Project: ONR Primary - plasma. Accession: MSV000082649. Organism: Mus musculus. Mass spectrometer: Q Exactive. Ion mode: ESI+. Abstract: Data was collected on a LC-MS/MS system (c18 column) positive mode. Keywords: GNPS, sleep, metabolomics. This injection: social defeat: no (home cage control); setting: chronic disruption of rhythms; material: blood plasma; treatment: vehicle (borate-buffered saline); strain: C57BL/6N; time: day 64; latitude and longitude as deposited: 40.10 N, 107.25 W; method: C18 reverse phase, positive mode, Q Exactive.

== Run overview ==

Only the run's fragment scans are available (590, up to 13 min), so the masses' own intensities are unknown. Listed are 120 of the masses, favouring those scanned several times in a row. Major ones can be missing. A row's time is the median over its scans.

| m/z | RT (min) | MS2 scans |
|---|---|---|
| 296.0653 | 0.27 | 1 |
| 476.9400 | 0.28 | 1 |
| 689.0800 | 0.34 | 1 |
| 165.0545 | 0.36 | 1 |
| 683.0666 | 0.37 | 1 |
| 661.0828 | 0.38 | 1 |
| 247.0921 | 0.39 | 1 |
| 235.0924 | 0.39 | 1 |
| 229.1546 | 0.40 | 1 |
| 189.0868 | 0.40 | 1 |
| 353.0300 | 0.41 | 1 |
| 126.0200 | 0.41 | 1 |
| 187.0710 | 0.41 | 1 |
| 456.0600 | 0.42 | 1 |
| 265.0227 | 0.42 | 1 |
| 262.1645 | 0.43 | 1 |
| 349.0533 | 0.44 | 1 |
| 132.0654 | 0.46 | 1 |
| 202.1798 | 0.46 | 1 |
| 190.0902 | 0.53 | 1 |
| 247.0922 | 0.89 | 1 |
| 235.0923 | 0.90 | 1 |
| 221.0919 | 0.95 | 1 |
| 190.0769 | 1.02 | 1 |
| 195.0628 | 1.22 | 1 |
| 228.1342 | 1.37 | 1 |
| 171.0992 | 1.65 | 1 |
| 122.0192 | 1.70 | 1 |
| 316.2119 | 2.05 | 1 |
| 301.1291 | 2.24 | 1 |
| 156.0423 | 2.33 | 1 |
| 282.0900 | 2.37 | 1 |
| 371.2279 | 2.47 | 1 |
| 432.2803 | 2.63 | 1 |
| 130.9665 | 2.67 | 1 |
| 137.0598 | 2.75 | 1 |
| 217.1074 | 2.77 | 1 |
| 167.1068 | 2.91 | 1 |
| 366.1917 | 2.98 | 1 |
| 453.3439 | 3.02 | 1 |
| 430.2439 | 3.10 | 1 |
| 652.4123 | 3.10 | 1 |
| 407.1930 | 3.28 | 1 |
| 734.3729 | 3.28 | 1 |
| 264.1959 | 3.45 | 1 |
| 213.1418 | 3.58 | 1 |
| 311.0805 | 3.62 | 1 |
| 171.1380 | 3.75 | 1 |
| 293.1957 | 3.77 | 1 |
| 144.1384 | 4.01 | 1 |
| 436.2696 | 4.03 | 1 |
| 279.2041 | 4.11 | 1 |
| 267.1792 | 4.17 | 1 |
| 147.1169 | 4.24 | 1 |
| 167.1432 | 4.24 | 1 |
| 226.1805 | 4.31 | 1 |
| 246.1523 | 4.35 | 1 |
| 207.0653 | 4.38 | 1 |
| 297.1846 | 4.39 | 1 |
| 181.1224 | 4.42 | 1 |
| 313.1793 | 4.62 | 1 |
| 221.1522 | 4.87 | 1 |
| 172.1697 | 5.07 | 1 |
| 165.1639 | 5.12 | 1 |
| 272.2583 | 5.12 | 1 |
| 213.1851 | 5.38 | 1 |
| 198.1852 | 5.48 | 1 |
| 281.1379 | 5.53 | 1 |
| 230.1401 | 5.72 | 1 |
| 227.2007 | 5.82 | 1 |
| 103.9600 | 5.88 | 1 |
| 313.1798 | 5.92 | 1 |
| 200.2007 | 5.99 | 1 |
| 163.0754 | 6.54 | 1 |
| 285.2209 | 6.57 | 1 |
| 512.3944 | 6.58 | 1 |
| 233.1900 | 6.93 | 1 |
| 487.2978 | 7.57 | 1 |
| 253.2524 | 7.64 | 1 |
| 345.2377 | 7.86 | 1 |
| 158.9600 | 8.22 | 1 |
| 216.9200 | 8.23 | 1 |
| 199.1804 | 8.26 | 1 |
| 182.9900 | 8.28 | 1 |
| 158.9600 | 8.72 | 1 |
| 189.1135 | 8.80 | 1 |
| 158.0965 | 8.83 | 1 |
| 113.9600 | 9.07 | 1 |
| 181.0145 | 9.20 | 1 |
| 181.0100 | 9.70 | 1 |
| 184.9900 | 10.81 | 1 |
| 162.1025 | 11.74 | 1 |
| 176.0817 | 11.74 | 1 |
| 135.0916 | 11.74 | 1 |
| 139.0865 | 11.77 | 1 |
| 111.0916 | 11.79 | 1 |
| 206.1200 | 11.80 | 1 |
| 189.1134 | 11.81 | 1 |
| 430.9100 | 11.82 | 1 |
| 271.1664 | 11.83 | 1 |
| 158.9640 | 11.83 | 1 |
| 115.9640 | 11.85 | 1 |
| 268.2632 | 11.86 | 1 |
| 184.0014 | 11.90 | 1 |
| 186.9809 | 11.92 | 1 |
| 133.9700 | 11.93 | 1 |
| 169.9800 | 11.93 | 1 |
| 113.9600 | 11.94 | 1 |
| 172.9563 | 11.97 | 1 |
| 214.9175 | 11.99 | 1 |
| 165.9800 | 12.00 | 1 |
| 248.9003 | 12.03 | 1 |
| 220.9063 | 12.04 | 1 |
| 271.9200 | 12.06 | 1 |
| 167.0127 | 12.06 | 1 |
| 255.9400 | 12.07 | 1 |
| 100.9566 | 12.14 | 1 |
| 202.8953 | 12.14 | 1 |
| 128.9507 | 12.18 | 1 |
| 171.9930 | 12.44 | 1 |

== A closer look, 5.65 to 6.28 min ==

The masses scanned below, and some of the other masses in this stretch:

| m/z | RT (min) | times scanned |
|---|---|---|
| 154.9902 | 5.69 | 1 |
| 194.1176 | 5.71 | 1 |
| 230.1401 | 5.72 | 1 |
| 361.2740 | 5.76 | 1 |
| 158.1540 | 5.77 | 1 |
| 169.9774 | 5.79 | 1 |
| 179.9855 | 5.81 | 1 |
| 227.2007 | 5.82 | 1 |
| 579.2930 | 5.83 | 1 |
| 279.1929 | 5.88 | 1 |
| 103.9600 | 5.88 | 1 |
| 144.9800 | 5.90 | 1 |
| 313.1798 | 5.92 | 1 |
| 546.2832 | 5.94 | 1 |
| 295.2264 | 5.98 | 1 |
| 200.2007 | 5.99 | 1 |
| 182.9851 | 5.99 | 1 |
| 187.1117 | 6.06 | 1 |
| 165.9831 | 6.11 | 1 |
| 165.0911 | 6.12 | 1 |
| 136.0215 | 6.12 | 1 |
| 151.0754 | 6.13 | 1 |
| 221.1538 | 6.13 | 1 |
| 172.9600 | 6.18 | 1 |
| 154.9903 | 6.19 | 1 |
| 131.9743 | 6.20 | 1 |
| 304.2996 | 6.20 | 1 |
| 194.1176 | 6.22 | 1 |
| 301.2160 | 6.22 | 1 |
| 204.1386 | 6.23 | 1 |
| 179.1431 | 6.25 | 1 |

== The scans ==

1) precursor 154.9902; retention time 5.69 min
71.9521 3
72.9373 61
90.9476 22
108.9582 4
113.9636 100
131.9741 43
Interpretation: Likely inorganic or metal-containing ion. Estimated probability 0.80.

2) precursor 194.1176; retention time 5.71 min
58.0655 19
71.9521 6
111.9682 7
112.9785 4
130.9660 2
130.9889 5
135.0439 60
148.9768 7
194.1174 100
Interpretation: Likely formula C11H16NO2 ([M]+, ion C11H16NO2+). This scan alone may not settle the call. Estimated probability 0.76.
Possible structures for C11H16NO2 [M]+ (probability): (4-carboxyphenyl)methyl-trimethylazanium, C[N+](C)(C)Cc1ccc(C(=O)O)cc1 (43%); (3-carboxyphenyl)methyl-trimethylazanium, C[N+](C)(C)Cc1cccc(C(=O)O)c1 (3%); something else (54%)
Fragment ions: m/z 58.0655 C3H8N+; m/z 135.0439 C8H7O2+ (C3H9N lost); m/z 194.1174 C11H16NO2+ precursor

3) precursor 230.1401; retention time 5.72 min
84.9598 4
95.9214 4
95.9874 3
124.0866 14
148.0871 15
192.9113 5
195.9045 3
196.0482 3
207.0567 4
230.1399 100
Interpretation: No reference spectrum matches. Formula: undetermined. Low-mass fragments fit 148.0871 C8H10N3+, 124.0866 C6H10N3+.

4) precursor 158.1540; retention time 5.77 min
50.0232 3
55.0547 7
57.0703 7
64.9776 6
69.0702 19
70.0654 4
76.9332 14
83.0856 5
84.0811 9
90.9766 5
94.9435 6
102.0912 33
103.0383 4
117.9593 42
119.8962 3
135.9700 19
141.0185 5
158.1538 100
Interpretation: Tentative composition C9H20NO+.

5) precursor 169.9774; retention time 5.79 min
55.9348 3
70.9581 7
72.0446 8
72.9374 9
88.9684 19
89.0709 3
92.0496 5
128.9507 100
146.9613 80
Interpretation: Likely inorganic or metal-containing ion. Estimated probability 0.80.

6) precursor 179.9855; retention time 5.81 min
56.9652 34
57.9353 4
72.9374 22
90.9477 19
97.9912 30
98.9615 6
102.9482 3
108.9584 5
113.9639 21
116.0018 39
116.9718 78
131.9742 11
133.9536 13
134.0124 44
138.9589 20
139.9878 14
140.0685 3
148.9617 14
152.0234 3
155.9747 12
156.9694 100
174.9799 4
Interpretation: Likely inorganic or metal-containing ion. Estimated probability 0.80.

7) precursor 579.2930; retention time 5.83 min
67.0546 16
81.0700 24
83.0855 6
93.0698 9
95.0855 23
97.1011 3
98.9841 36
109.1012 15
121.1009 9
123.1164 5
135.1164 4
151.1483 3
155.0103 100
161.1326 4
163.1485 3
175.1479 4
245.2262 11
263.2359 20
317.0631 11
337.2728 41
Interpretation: Tentative composition C27H48O11P+. Estimated probability 0.81. Likely class: Glycerophospholipids.
Fragment ions: m/z 67.0546 C5H7+; m/z 81.0700 C6H9+; m/z 83.0855 C6H11+; m/z 93.0698 C7H9+; m/z 95.0855 C7H11+; m/z 98.9841 H4O4P+; m/z 109.1012 C8H13+; m/z 121.1009 C9H13+; m/z 123.1164 C9H15+; m/z 135.1164 C10H15+; m/z 155.0103 C3H8O5P+; m/z 161.1326 C12H17+; m/z 175.1479 C13H19+; m/z 245.2262 C18H29+; m/z 263.2359 C18H31O+; m/z 317.0631 C9H18O10P+; m/z 337.2728 C21H37O3+

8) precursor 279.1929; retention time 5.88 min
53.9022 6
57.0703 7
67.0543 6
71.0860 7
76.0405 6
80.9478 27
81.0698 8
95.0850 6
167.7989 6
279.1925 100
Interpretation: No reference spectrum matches. Formula: undetermined. Low-mass fragments fit 95.0850 C7H11+, 81.0698 C6H9+, 71.0860 C5H11+, 67.0543 C5H7+, 57.0703 C4H9+.

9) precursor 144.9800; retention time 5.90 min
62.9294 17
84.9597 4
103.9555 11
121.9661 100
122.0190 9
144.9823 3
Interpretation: Likely inorganic or metal-containing ion. Estimated probability 0.80.

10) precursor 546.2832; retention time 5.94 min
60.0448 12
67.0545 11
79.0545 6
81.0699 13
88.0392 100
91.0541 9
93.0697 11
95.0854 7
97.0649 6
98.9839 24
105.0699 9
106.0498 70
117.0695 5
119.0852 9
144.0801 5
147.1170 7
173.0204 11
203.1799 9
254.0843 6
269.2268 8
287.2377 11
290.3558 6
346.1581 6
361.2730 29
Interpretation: Tentatively the lipid LPS 20:4 (C26H44NO9P, [M+H]+). Estimated probability 0.56.
Fragment ions: m/z 60.0448 C2H6NO+; m/z 67.0545 C5H7+; m/z 79.0545 C6H7+; m/z 81.0699 C6H9+; m/z 88.0392 C3H6NO2+; m/z 91.0541 C7H7+; m/z 93.0697 C7H9+; m/z 95.0854 C7H11+; m/z 97.0649 C6H9O+; m/z 98.9839 H4O4P+; m/z 105.0699 C8H9+; m/z 106.0498 C3H8NO3+; m/z 117.0695 C9H9+; m/z 119.0852 C9H11+; m/z 144.0801 C10H10N+; m/z 147.1170 C11H15+; m/z 173.0204 C3H10O6P+; m/z 203.1799 C15H23+; m/z 269.2268 C20H29+; m/z 287.2377 C20H31O+; m/z 361.2730 C23H37O3+

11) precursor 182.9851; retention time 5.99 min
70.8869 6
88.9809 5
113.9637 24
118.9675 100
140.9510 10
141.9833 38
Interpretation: Likely inorganic or metal-containing ion. Estimated probability 0.80.

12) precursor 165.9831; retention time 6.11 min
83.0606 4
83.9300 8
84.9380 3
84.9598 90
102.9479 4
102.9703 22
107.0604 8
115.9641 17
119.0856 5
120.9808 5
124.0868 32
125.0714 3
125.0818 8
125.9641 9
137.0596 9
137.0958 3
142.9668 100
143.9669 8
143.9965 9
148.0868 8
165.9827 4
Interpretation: Likely inorganic or metal-containing ion. Estimated probability 0.80.

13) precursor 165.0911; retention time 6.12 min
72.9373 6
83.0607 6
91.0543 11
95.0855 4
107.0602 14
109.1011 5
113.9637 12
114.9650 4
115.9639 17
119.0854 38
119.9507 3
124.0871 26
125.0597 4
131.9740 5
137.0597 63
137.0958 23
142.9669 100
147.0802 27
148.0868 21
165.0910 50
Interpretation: Likely formula C10H12O2 ([M+H]+, ion C10H13O2+).

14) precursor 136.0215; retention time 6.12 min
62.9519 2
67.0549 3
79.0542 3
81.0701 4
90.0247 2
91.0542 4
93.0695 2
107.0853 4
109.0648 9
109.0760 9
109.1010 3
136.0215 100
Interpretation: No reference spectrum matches. Formula: undetermined.

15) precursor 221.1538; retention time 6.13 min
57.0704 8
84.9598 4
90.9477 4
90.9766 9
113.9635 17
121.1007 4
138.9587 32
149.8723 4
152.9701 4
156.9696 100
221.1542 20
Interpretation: Tentative composition C14H21O2+. Another ion of the same compound would help confirm this. Much of the strong signal is not assigned to this ion.

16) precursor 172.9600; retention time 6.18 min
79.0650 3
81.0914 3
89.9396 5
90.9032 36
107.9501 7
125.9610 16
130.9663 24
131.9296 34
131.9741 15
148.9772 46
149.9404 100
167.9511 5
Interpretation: Likely inorganic or metal-containing ion. Estimated probability 0.80.

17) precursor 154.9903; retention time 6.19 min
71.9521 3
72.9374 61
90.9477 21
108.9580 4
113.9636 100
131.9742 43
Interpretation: Likely inorganic or metal-containing ion. Estimated probability 0.80.

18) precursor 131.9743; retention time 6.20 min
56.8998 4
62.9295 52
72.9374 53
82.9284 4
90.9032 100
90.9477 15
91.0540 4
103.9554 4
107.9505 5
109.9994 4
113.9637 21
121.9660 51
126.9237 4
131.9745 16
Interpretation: Likely inorganic or metal-containing ion. Estimated probability 0.80.

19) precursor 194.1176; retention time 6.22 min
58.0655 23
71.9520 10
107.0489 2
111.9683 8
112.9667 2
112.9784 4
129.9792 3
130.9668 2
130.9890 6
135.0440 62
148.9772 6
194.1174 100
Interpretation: Likely formula C11H16NO2 ([M]+, ion C11H16NO2+). Estimated probability 0.81.
Possible structures for C11H16NO2 [M]+ (probability): (4-carboxyphenyl)methyl-trimethylazanium, C[N+](C)(C)Cc1ccc(C(=O)O)cc1 (48%); (3-carboxyphenyl)methyl-trimethylazanium, C[N+](C)(C)Cc1cccc(C(=O)O)c1 (3%); something else (49%)
Fragment ions: m/z 58.0655 C3H8N+; m/z 135.0440 C8H7O2+ (C3H9N lost); m/z 194.1174 C11H16NO2+ precursor

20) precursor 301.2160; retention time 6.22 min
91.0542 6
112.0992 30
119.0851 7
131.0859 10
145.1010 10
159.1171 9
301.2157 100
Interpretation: Tentative composition C20H29O2+. Estimated probability 0.89.
Possible structures for C20H28O2 [M+H]+ (probability): C=C1C=CC(OC)=CCCCC2C1CCC1(C)C(=O)CCC21 (11%); something else (89%)
Fragment ions: m/z 91.0542 C7H7+; m/z 119.0851 C9H11+; m/z 131.0859 C10H11+; m/z 145.1010 C11H13+; m/z 159.1171 C12H15+; m/z 301.2157 C20H29O2+ precursor

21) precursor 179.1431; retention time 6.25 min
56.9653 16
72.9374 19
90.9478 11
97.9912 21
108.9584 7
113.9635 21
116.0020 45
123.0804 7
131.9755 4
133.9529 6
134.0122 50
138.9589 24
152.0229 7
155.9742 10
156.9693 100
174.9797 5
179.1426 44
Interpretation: Composition C12H19O+; not identified further. Possibly formed in the source. Much of the strong signal is not assigned to this ion.

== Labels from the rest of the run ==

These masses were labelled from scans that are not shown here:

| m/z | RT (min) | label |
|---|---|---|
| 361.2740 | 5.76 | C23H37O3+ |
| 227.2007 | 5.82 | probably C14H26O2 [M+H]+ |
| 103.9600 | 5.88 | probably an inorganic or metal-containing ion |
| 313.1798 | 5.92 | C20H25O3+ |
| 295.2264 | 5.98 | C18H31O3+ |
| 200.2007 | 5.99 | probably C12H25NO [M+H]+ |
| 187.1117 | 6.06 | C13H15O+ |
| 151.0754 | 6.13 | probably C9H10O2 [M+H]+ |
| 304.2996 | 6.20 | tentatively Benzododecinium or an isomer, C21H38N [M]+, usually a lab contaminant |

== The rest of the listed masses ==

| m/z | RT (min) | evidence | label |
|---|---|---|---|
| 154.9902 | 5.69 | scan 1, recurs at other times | probably an inorganic or metal-containing ion (perhaps background, or a peak's tail) |
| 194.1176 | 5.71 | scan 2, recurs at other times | probably C11H16NO2 [M]+ (perhaps background, or a peak's tail) |
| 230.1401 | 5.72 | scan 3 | unknown |
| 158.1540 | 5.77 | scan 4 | tentatively C9H20NO+ |
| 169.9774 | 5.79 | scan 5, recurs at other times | probably an inorganic or metal-containing ion (perhaps background, or a peak's tail) |
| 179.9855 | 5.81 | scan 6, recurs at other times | probably an inorganic or metal-containing ion (perhaps background, or a peak's tail) |
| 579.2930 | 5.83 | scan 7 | tentatively C27H48O11P+ |
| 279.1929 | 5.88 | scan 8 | unknown |
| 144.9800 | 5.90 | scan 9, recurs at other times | probably an inorganic or metal-containing ion (perhaps background, or a peak's tail) |
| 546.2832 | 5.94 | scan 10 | tentatively LPS 20:4, C26H44NO9P [M+H]+ |
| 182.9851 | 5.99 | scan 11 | probably an inorganic or metal-containing ion |
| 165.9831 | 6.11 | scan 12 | probably an inorganic or metal-containing ion |
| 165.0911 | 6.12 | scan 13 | probably C10H12O2 [M+H]+ |
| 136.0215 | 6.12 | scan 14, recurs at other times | unknown (perhaps background, or a peak's tail) |
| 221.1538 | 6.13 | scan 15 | tentatively C14H21O2+ (the spectrum may be mixed) |
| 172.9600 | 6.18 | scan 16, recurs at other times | probably an inorganic or metal-containing ion (perhaps background, or a peak's tail) |
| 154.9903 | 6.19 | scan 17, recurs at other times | probably an inorganic or metal-containing ion (perhaps background, or a peak's tail) |
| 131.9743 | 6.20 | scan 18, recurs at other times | probably an inorganic or metal-containing ion (perhaps background, or a peak's tail) |
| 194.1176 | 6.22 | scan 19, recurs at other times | probably C11H16NO2 [M]+ (perhaps background, or a peak's tail) |
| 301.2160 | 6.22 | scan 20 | tentatively C20H29O2+ |
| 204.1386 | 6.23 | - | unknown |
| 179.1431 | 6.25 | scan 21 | probably C12H19O+ (the spectrum may be mixed) |